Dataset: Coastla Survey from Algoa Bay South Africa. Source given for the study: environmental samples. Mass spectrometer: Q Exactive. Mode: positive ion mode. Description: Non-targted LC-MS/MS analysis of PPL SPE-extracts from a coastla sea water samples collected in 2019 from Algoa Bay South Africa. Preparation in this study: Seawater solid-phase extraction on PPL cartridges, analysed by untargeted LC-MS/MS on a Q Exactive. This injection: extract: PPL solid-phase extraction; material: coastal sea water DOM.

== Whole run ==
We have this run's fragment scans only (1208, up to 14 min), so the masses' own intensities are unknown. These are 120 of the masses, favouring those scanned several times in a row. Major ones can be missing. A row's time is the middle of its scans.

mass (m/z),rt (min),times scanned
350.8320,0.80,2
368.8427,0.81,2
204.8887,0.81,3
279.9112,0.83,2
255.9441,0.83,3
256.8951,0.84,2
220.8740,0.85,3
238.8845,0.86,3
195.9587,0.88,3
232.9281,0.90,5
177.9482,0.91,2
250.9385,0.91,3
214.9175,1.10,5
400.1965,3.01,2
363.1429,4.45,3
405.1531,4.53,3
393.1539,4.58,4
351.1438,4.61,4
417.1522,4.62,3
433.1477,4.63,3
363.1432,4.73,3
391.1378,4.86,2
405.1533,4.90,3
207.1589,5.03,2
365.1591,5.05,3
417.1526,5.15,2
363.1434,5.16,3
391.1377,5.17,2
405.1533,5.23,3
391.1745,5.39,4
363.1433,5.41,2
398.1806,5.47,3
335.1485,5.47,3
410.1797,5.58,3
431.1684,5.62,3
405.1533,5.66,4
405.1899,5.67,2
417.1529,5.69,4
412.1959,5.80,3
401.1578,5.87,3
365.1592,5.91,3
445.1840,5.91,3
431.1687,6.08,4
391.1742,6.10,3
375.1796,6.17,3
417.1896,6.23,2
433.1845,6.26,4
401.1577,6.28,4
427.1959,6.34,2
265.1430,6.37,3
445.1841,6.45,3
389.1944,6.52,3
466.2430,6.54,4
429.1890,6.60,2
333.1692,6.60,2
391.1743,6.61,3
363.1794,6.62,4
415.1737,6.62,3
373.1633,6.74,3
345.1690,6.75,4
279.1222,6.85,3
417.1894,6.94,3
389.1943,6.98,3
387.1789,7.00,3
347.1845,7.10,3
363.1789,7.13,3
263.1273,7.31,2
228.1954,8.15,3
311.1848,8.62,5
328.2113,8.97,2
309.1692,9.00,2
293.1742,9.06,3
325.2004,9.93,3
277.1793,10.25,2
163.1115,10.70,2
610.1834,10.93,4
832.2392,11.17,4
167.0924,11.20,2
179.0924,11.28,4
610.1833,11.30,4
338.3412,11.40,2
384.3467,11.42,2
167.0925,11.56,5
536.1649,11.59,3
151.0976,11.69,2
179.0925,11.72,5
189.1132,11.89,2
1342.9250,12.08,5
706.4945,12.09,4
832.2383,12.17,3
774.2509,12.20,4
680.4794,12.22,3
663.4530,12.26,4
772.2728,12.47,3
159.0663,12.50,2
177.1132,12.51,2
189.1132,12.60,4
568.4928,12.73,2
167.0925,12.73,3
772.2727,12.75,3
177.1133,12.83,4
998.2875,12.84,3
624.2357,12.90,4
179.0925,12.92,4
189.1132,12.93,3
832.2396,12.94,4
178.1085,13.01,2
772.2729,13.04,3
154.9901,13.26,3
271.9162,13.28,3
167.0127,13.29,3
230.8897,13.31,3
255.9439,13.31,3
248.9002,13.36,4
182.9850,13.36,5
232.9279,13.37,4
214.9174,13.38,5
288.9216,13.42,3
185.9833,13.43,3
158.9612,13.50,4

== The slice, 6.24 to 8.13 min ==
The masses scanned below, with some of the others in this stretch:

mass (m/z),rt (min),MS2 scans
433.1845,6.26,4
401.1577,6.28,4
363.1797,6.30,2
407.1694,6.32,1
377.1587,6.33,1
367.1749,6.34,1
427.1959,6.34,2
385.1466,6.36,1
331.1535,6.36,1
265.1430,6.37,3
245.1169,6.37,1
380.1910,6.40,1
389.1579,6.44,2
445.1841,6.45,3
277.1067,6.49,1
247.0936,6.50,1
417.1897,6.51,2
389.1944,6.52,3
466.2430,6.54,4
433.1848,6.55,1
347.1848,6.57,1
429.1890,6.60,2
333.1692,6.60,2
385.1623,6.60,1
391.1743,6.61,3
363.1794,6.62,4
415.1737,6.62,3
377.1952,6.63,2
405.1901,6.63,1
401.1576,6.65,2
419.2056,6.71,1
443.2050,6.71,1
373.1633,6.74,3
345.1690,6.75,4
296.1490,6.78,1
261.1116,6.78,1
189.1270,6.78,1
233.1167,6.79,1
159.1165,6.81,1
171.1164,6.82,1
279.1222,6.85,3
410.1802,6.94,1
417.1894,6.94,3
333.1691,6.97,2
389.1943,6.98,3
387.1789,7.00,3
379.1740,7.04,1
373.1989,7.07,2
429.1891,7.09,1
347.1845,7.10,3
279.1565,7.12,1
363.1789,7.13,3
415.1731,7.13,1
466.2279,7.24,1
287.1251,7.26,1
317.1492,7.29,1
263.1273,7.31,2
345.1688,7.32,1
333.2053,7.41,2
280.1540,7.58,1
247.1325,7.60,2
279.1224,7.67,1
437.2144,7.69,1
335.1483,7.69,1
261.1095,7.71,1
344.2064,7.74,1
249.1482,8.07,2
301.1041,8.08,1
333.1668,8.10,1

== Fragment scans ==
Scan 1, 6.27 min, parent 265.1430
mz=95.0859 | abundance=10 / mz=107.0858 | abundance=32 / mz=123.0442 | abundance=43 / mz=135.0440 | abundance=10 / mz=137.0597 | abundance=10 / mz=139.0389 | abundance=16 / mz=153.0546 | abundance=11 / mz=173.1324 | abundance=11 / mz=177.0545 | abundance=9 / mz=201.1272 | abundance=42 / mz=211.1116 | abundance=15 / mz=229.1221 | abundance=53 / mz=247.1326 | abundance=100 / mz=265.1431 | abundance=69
Ion C15H21O4+, likely [M+H]+ of C15H20O4; structure open. Class: Prenol lipids.
Peak formulas, by exact mass: 95.0859 = C7H11+; 107.0858 = C8H11+; 123.0442 = C7H7O2+; 135.0440 = C8H7O2+; 137.0597 = C8H9O2+; 139.0389 = C7H7O3+; 153.0546 = C8H9O3+; 173.1324 = C13H17+ (C2H4O4 lost); 177.0545 = C10H9O3+ (C5H12O lost); 201.1272 = C14H17O+ (CH2O2 + H2O lost); 211.1116 = C15H15O+ (3 H2O lost); 229.1221 = C15H17O2+ (2 H2O lost); 247.1326 = C15H19O3+ (H2O lost); 265.1431 = C15H21O4+ (precursor)

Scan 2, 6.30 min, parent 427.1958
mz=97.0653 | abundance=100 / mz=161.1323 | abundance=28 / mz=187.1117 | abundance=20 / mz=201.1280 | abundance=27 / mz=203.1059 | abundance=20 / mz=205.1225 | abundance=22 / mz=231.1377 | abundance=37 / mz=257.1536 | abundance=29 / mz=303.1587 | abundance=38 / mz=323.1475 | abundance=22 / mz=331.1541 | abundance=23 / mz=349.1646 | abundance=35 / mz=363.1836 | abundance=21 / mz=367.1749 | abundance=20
Ion C21H31O9+, likely [M+H]+ of C21H30O9; structure open.
Peak formulas, by exact mass: 97.0653 = C6H9O+; 161.1323 = C12H17+; 187.1117 = C13H15O+; 201.1280 = C14H17O+; 205.1225 = C13H17O2+; 231.1377 = C15H19O2+; 257.1536 = C17H21O2+; 303.1587 = C18H23O4+; 331.1541 = C19H23O5+; 349.1646 = C19H25O6+ (C2H6O3 lost); 367.1749 = C19H27O7+ (C2H4O2 lost)

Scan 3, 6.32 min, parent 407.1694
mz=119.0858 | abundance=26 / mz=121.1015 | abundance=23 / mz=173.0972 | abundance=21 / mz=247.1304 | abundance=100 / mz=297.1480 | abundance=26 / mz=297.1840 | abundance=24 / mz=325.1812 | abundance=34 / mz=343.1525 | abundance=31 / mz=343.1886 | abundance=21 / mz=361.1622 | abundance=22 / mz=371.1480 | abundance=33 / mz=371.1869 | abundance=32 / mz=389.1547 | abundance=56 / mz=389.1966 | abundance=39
Ion formula probably C21H27O8+.
Peak formulas, by exact mass: 119.0858 = C9H11+; 121.1015 = C9H13+; 173.0972 = C12H13O+; 297.1480 = C19H21O3+

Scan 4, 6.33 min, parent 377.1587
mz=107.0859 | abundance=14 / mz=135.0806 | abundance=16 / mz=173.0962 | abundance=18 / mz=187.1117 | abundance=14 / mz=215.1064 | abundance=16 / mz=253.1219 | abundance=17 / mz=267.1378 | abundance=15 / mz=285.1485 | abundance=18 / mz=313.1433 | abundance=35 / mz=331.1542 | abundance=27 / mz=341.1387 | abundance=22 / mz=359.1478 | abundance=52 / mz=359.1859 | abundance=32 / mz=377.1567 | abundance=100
Neutral losses: 2 H2O to 341.1387, CH2O2 to 331.1542, CH2O2 + H2O to 313.1433, C6H10O5 to 215.1064. Fragments with one fitting formula: 107.0859 C8H11+. No formula scored well. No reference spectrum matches.

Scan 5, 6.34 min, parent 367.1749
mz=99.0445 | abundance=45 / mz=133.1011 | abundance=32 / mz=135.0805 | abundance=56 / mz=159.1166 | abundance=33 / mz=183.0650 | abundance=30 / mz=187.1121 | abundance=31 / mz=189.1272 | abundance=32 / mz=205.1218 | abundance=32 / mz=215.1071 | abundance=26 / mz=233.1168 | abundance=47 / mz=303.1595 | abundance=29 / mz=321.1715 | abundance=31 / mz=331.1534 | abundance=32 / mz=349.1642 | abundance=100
Ion C19H27O7+, likely [M+H]+ of C19H26O7; structure open.
Peak formulas, by exact mass: 99.0445 = C5H7O2+; 133.1011 = C10H13+; 135.0805 = C9H11O+; 159.1166 = C12H15+; 183.0650 = C9H11O4+; 187.1121 = C13H15O+; 189.1272 = C13H17O+; 215.1071 = C14H15O2+; 233.1168 = C14H17O3+; 303.1595 = C18H23O4+ (CH2O2 + H2O lost); 321.1715 = C18H25O5+ (CH2O2 lost); 331.1534 = C19H23O5+ (2 H2O lost); 349.1642 = C19H25O6+ (H2O lost)

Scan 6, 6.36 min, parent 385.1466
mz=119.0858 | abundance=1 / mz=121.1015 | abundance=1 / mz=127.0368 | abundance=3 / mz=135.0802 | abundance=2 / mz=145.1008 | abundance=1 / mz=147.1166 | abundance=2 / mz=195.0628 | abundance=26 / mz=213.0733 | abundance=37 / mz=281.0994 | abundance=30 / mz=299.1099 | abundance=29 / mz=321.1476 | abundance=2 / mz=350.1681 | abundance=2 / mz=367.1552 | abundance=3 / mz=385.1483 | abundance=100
Likely CC(O)CC(=O)OC(C)CC(=O)OC(C)CC(=O)OC(C)CC(=O)O (C16H26O9, [M+Na]+). Class: Carboxylic acids and derivatives.
Peak formulas, by exact mass: 127.0368 = C4H8NaO3+; 135.0802 = C9H11O+; 147.1166 = C11H15+; 195.0628 = C8H12NaO4+; 213.0733 = C8H14NaO5+; 281.0994 = C12H18NaO6+; 299.1099 = C12H20NaO7+ (C4H6O2 lost); 385.1483 = C16H26NaO9+ (precursor)
Possible structures for C16H26O9 [M+Na]+ (probability): CC(O)CC(=O)OC(C)CC(=O)OC(C)CC(=O)OC(C)CC(=O)O (76%); not listed (24%)

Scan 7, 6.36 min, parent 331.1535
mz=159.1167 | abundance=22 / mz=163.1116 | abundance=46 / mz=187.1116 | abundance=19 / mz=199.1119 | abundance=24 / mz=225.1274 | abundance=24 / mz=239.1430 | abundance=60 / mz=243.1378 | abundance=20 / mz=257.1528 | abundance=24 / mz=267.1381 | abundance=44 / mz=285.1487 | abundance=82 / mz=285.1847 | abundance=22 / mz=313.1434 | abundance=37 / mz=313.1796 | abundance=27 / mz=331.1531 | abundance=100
Appears at about the same time as scan 5, and the two masses fit one molecule, C19H26O7, as [M+H]+ there and [M+H-2H2O]+ here. So this ion is probably C19H23O5+.
Peak formulas, by exact mass: 159.1167 = C12H15+; 163.1116 = C11H15O+; 187.1116 = C13H15O+; 199.1119 = C14H15O+; 225.1274 = C16H17O+; 239.1430 = C17H19O+ (C2H4O4 lost); 243.1378 = C16H19O2+ (C3H4O3 lost); 267.1381 = C18H19O2+ (CH2O2 + H2O lost); 285.1487 = C18H21O3+ (CH2O2 lost); 313.1434 = C19H21O4+ (H2O lost); 331.1531 = C19H23O5+ (precursor)

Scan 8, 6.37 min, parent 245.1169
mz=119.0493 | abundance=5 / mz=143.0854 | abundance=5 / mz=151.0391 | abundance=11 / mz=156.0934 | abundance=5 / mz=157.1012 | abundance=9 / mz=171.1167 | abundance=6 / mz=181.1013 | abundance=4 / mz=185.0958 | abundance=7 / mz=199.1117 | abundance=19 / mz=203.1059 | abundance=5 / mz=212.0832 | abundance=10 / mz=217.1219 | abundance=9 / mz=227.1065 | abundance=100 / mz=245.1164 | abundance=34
Composition C15H17O3+; not identified further.
Peak formulas, by exact mass: 119.0493 = C8H7O+; 143.0854 = C11H11+; 151.0391 = C8H7O3+ (C7H10 lost); 157.1012 = C12H13+ (C3H4O3 lost); 171.1167 = C13H15+ (C2H2O3 lost); 181.1013 = C14H13+ (CH2O2 + H2O lost); 185.0958 = C13H13O+ (C2H4O2 lost); 199.1117 = C14H15O+ (CH2O2 lost); 217.1219 = C14H17O2+ (CO lost); 227.1065 = C15H15O2+ (H2O lost); 245.1164 = C15H17O3+ (precursor)

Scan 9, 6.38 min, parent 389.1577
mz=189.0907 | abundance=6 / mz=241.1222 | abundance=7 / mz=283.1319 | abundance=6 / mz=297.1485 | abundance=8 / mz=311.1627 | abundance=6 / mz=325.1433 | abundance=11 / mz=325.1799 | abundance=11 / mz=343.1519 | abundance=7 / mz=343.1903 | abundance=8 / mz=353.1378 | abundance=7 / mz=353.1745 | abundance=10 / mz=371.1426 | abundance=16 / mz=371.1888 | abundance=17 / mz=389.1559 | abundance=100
Neutral losses: 2 H2O to 353.1378, CH2O2 + H2O to 325.1433. No formula scored well. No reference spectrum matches.

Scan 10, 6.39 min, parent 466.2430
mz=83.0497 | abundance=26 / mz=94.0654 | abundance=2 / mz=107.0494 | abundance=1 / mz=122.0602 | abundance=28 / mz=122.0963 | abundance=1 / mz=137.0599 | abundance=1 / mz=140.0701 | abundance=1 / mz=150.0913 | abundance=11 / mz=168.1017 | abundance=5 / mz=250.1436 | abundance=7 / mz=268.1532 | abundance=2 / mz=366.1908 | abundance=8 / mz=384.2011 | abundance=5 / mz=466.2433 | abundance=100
Composition C24H36NO8+; not identified further.
Peak formulas, by exact mass: 83.0497 = C5H7O+; 94.0654 = C6H8N+; 107.0494 = C7H7O+; 122.0602 = C7H8NO+; 122.0963 = C8H12N+; 137.0599 = C8H9O2+; 140.0701 = C7H10NO2+; 150.0913 = C9H12NO+; 168.1017 = C9H14NO2+; 250.1436 = C14H20NO3+; 366.1908 = C19H28NO6+; 384.2011 = C19H30NO7+ (C5H6O lost); 466.2433 = C24H36NO8+ (precursor)

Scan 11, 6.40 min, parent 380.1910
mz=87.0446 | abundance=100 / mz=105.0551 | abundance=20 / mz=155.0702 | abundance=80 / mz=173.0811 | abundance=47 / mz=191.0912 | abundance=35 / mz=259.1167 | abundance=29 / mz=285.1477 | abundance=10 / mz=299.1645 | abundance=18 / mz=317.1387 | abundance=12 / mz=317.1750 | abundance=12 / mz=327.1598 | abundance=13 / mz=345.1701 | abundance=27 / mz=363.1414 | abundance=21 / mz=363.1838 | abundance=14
Comes out with scan 6, and the two masses fit one molecule, C16H26O9, as [M+Na]+ there and [M+NH4]+ here. Tentatively CC(O)CC(=O)OC(C)CC(=O)OC(C)CC(=O)OC(C)CC(=O)O (C16H26O9, [M+NH4]+). Class: Carboxylic acids and derivatives.
Peak formulas, by exact mass: 87.0446 = C4H7O2+; 105.0551 = C4H9O3+; 155.0702 = C8H11O3+; 173.0811 = C8H13O4+; 191.0912 = C8H15O5+
Possible structures for C16H26O9 [M+NH4]+ (probability): CC(O)CC(=O)OC(C)CC(=O)OC(C)CC(=O)OC(C)CC(=O)O (68%); not listed (32%)

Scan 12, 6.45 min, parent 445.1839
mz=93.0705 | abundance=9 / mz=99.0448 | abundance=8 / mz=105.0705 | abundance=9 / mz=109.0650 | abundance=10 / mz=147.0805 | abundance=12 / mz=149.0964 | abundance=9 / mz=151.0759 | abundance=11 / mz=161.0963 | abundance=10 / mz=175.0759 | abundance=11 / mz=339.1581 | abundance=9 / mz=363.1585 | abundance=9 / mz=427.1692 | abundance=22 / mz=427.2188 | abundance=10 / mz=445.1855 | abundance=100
Ion C24H29O8+, likely [M+H]+ of C24H28O8; structure open. This scan alone may not settle the call.
Peak formulas, by exact mass: 93.0705 = C7H9+; 99.0448 = C5H7O2+; 105.0705 = C8H9+; 109.0650 = C7H9O+; 147.0805 = C10H11O+; 149.0964 = C10H13O+; 151.0759 = C9H11O2+; 161.0963 = C11H13O+; 175.0759 = C11H11O2+; 363.1585 = C23H23O4+; 445.1855 = C24H29O8+ (precursor)

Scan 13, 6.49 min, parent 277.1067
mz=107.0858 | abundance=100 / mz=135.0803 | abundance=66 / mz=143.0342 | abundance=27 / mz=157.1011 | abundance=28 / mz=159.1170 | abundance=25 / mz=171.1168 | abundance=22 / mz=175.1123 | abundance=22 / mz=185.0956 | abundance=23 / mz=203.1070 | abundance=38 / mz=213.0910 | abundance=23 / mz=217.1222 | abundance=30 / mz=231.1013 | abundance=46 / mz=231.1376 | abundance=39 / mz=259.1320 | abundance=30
Composition C15H17O5+; not identified further.
Peak formulas, by exact mass: 107.0858 = C8H11+; 135.0803 = C9H11O+; 143.0342 = C6H7O4+; 157.1011 = C12H13+; 159.1170 = C12H15+; 171.1168 = C13H15+; 175.1123 = C12H15O+; 185.0956 = C13H13O+ (C2H4O4 lost); 203.1070 = C13H15O2+ (C2H2O3 lost); 213.0910 = C14H13O2+ (CH2O2 + H2O lost); 231.1013 = C14H15O3+ (CH2O2 lost)

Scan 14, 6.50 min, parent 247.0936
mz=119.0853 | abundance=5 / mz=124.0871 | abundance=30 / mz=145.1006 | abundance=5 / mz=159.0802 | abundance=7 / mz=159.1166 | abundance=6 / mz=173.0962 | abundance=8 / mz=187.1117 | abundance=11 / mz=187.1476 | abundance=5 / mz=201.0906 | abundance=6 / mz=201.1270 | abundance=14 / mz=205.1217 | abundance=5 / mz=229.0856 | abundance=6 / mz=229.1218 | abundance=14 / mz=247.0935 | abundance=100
Ion C12H16NaO4+, likely [M+Na]+ of C12H16O4; structure open.
Peak formulas, by exact mass: 119.0853 = C9H11+; 145.1006 = C11H13+; 159.0802 = C11H11O+; 173.0962 = C12H13O+; 247.0935 = C12H16NaO4+ (precursor)

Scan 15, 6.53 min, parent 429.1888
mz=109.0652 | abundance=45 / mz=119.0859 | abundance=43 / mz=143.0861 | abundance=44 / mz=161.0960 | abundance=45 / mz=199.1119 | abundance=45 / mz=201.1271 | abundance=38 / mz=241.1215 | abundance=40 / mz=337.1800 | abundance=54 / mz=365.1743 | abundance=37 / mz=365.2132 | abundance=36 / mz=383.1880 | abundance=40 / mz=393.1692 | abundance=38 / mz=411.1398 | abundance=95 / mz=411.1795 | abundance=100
Ion formula probably C24H29O7+. This scan alone may not settle the call.
Peak formulas, by exact mass: 109.0652 = C7H9O+; 119.0859 = C9H11+; 143.0861 = C11H11+; 161.0960 = C11H13O+; 199.1119 = C14H15O+; 201.1271 = C14H17O+; 337.1800 = C22H25O3+ (C2H4O4 lost); 365.1743 = C23H25O4+ (CH2O2 + H2O lost); 383.1880 = C23H27O5+ (CH2O2 lost); 393.1692 = C24H25O5+ (2 H2O lost); 411.1795 = C24H27O6+ (H2O lost)

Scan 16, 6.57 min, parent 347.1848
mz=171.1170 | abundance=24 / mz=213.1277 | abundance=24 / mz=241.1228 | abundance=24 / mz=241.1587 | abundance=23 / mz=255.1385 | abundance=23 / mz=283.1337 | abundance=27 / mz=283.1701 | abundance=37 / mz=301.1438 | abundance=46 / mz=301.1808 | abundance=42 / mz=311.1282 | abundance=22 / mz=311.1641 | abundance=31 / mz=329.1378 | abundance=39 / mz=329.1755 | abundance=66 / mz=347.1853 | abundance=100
Composition C20H27O5+; not identified further.
Peak formulas, by exact mass: 171.1170 = C13H15+; 213.1277 = C15H17O+; 241.1228 = C16H17O2+; 241.1587 = C17H21O+; 255.1385 = C17H19O2+ (C3H8O3 lost); 283.1337 = C18H19O3+; 283.1701 = C19H23O2+ (CH2O2 + H2O lost); 301.1438 = C18H21O4+ (C2H6O lost); 301.1808 = C19H25O3+ (CH2O2 lost); 311.1641 = C20H23O3+ (2 H2O lost); 329.1755 = C20H25O4+ (H2O lost); 347.1853 = C20H27O5+ (precursor)

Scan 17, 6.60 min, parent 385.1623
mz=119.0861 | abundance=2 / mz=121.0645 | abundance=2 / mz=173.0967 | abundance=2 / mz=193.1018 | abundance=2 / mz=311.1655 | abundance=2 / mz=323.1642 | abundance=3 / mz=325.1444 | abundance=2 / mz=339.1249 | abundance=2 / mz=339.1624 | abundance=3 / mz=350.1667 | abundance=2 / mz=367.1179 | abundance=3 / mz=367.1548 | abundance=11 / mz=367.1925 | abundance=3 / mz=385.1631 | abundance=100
Fragments with one fitting formula: 119.0861 C9H11+. No formula scored well. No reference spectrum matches.

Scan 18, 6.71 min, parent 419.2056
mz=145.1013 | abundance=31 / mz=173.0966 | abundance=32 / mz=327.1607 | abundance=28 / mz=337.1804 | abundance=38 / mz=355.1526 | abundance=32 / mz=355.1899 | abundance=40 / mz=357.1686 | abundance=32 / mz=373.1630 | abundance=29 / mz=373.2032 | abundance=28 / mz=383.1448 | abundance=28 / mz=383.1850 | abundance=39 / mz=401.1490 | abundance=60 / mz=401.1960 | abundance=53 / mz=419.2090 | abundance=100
Composition C23H31O7+; not identified further.
Peak formulas, by exact mass: 145.1013 = C11H13+; 173.0966 = C12H13O+; 327.1607 = C20H23O4+ (C3H8O3 lost); 337.1804 = C22H25O3+; 355.1899 = C22H27O4+ (CH2O2 + H2O lost); 373.2032 = C22H29O5+ (CH2O2 lost); 383.1850 = C23H27O5+ (2 H2O lost); 401.1960 = C23H29O6+ (H2O lost); 419.2090 = C23H31O7+ (precursor)
Possible structures for C23H30O7 [M+H]+ (probability): CC12CCC(O)CC1CC1OC13C2C(O)C(=O)C1(C)C(C2=CC(=O)OC2)CCC13O (14%); not listed (86%)

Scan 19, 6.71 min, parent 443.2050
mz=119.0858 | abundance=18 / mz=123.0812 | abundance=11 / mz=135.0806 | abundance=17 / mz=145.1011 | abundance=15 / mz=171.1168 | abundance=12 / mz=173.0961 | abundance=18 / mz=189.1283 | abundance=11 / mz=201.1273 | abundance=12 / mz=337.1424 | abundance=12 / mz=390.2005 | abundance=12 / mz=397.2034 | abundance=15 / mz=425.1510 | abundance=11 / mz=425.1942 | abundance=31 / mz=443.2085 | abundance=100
Ion formula probably C25H31O7+.
Peak formulas, by exact mass: 119.0858 = C9H11+; 123.0812 = C8H11O+; 135.0806 = C9H11O+; 145.1011 = C11H13+; 171.1168 = C13H15+; 173.0961 = C12H13O+; 189.1283 = C13H17O+; 201.1273 = C14H17O+; 397.2034 = C24H29O5+ (CH2O2 lost); 443.2085 = C25H31O7+ (precursor)

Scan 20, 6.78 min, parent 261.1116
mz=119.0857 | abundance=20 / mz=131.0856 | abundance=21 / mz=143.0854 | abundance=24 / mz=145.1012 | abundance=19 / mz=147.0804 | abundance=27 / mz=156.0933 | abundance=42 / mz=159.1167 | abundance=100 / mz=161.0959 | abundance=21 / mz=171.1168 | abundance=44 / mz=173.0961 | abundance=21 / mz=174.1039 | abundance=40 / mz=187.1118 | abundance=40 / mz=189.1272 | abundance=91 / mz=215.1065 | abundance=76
Composition C15H17O4+; not identified further.
Peak formulas, by exact mass: 119.0857 = C9H11+; 131.0856 = C10H11+; 143.0854 = C11H11+; 145.1012 = C11H13+; 147.0804 = C10H11O+; 156.0933 = C12H12+•; 159.1167 = C12H15+; 161.0959 = C11H13O+; 171.1168 = C13H15+ (C2H2O4 lost); 173.0961 = C12H13O+ (C3H4O3 lost); 174.1039 = C12H14O+•; 187.1118 = C13H15O+ (C2H2O3 lost); 189.1272 = C13H17O+ (C2O3 lost); 215.1065 = C14H15O2+ (CH2O2 lost)

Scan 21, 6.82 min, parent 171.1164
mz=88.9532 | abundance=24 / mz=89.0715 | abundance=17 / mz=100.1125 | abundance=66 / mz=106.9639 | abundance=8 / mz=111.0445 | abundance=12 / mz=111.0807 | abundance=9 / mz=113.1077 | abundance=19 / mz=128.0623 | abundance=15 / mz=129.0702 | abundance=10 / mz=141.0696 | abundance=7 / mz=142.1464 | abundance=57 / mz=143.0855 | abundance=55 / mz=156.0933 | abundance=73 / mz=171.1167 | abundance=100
Composition C13H15+; not identified further. This ion alone may not settle the call.

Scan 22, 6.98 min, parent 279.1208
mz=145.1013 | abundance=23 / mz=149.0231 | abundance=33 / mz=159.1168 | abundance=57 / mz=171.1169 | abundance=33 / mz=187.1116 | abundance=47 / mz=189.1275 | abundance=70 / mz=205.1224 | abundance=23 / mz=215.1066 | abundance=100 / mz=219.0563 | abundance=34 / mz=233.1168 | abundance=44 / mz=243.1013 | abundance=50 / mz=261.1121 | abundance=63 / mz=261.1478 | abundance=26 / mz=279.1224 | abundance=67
Ion formula probably C15H19O5+. This scan alone may not settle the call.
Peak formulas, by exact mass: 145.1013 = C11H13+; 149.0231 = C8H5O3+; 159.1168 = C12H15+; 171.1169 = C13H15+; 187.1116 = C13H15O+ (C2H4O4 lost); 189.1275 = C13H17O+ (C2H2O4 lost); 205.1224 = C13H17O2+ (C2H2O3 lost); 215.1066 = C14H15O2+ (CH2O2 + H2O lost); 233.1168 = C14H17O3+ (CH2O2 lost); 243.1013 = C15H15O3+ (2 H2O lost); 261.1121 = C15H17O4+ (H2O lost); 279.1224 = C15H19O5+ (precursor)

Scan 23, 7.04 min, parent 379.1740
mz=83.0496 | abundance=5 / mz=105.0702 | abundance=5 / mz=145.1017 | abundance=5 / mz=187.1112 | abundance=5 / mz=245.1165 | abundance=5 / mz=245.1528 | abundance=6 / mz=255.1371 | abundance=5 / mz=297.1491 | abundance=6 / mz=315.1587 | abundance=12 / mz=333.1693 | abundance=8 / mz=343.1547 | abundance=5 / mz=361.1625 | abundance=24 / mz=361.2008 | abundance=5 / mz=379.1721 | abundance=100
Neutral losses: 2 H2O to 343.1547, CH2O2 to 333.1693, CH2O2 + H2O to 315.1587. Fragments with one fitting formula: 145.1017 C11H13+, 105.0702 C8H9+, 83.0496 C5H7O+. No formula scored well. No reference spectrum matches.

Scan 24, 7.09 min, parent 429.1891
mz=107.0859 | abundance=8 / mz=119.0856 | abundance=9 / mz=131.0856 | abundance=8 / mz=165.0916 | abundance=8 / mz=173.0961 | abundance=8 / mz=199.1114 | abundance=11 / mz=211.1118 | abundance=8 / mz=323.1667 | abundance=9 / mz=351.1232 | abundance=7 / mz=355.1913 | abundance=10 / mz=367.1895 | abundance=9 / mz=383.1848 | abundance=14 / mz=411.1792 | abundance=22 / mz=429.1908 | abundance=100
Ion formula probably C24H29O7+.
Peak formulas, by exact mass: 107.0859 = C8H11+; 119.0856 = C9H11+; 131.0856 = C10H11+; 165.0916 = C10H13O2+; 173.0961 = C12H13O+; 199.1114 = C14H15O+; 211.1118 = C15H15O+; 351.1232 = C21H19O5+; 355.1913 = C22H27O4+ (C2H2O3 lost); 383.1848 = C23H27O5+ (CH2O2 lost); 429.1908 = C24H29O7+ (precursor)

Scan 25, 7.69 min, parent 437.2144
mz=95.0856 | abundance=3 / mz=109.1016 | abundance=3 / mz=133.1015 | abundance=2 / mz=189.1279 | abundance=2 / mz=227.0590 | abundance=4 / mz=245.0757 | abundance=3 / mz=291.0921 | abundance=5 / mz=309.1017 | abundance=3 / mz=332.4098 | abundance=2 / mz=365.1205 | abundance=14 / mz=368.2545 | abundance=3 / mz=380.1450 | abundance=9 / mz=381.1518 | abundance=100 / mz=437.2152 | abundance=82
Ion formula probably C21H34NaO8+. This ion alone may not settle the call.
Peak formulas, by exact mass: 365.1205 = C16H22NaO8+ (C5H12 lost); 381.1518 = C17H26NaO8+ (C4H8 lost); 437.2152 = C21H34NaO8+ (precursor)

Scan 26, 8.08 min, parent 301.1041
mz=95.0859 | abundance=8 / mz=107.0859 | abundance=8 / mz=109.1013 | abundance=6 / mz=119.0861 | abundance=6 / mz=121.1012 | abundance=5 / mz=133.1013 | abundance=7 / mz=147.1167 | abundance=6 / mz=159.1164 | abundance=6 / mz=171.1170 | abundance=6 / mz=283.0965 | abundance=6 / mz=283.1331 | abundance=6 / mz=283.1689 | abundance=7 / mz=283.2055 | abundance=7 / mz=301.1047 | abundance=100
Ion formula probably C15H18NaO5+.
Peak formulas, by exact mass: 95.0859 = C7H11+; 107.0859 = C8H11+; 109.1013 = C8H13+; 119.0861 = C9H11+; 121.1012 = C9H13+; 133.1013 = C10H13+; 147.1167 = C11H15+; 159.1164 = C12H15+; 171.1170 = C13H15+; 301.1047 = C15H18NaO5+ (precursor)

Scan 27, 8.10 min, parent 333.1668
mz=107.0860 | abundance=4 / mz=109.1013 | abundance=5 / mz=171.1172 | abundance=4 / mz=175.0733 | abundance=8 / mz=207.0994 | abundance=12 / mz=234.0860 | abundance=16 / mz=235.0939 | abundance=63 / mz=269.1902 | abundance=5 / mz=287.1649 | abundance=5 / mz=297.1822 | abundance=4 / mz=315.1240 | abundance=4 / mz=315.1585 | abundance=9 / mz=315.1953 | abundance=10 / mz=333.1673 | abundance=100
Neutral losses: H2O to 315.1585. Fragments with one fitting formula: 171.1172 C13H15+, 109.1013 C8H13+, 107.0860 C8H11+. Tentative formulas, best first: C17H26NaO5+, score 0.08. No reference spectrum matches.

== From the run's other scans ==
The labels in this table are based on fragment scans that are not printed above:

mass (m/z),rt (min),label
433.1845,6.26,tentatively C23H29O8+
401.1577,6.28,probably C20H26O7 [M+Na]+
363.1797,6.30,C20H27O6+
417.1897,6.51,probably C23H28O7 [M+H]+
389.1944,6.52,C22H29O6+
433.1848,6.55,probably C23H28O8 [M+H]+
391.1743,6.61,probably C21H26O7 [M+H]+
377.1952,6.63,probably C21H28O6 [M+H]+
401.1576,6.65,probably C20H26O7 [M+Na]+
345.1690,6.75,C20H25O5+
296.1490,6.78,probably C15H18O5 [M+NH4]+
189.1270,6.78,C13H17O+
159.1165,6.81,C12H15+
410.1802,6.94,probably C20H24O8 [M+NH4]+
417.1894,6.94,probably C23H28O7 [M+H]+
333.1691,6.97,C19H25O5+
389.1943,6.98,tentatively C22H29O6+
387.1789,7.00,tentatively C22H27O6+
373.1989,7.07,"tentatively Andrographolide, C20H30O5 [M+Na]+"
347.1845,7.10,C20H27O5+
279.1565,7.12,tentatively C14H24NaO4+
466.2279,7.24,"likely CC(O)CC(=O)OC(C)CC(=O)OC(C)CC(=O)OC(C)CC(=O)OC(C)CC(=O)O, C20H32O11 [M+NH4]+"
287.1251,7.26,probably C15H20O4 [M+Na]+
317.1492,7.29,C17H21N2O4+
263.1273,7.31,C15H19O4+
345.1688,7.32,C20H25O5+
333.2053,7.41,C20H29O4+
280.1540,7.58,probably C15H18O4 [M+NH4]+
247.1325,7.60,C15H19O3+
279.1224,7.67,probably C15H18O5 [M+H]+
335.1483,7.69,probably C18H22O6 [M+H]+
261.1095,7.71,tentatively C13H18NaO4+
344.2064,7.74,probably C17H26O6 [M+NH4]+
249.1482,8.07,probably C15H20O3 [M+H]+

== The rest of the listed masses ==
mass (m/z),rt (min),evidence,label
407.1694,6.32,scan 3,tentatively C21H27O8+
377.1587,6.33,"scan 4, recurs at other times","unknown (perhaps background, or a peak's tail)"
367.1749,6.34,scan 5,probably C19H26O7 [M+H]+
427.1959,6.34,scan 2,probably C21H30O9 [M+H]+
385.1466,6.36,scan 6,"likely CC(O)CC(=O)OC(C)CC(=O)OC(C)CC(=O)OC(C)CC(=O)O, C16H26O9 [M+Na]+"
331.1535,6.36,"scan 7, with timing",probably [M+H-2H2O]+ of the molecule that gives 367.1749 (C19H26O7)
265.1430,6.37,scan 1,probably C15H20O4 [M+H]+
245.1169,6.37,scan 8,C15H17O3+
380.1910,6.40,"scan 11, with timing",probably [M+NH4]+ of the molecule that gives 385.1466 (C16H26O9)
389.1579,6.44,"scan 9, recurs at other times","unknown (perhaps background, or a peak's tail)"
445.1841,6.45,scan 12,probably C24H28O8 [M+H]+
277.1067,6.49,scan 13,C15H17O5+
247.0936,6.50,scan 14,probably C12H16O4 [M+Na]+
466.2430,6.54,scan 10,C24H36NO8+
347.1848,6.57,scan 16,C20H27O5+
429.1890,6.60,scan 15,tentatively C24H29O7+
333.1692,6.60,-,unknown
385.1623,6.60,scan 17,unknown
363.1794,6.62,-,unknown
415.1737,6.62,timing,probably [M+H-H2O]+ of the molecule that gives 433.1848 (C23H28O8)
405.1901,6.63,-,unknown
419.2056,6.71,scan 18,C23H31O7+
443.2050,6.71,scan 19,tentatively C25H31O7+
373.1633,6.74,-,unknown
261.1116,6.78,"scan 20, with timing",probably [M+H-H2O]+ of the molecule that gives 296.1490 (C15H18O5)
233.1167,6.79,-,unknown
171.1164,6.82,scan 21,probably C13H15+
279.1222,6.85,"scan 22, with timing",probably [M+H]+ of the molecule that gives 296.1490 (C15H18O5)
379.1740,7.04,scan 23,unknown
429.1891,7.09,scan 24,tentatively C24H29O7+
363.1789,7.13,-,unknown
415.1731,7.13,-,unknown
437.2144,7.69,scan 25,tentatively C21H34NaO8+
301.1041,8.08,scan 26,tentatively C15H18NaO5+
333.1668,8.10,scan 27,unknown

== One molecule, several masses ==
- At 6.34 min, 2 masses probably come from one molecule, C19H26O7: 367.1749 [M+H]+ and 331.1535 [M+H-2H2O]+.
- At 6.36 min, 2 masses probably come from one molecule, likely CC(O)CC(=O)OC(C)CC(=O)OC(C)CC(=O)OC(C)CC(=O)O (C16H26O9): 385.1466 [M+Na]+ and 380.1910 [M+NH4]+.
- At 6.55 min, 2 masses probably come from one molecule, C23H28O8: 433.1848 [M+H]+ and 415.1737 [M+H-H2O]+.
- At 6.78 min, 3 masses probably come from one molecule, C15H18O5: 296.1490 [M+NH4]+, 279.1222 [M+H]+ and 261.1116 [M+H-H2O]+.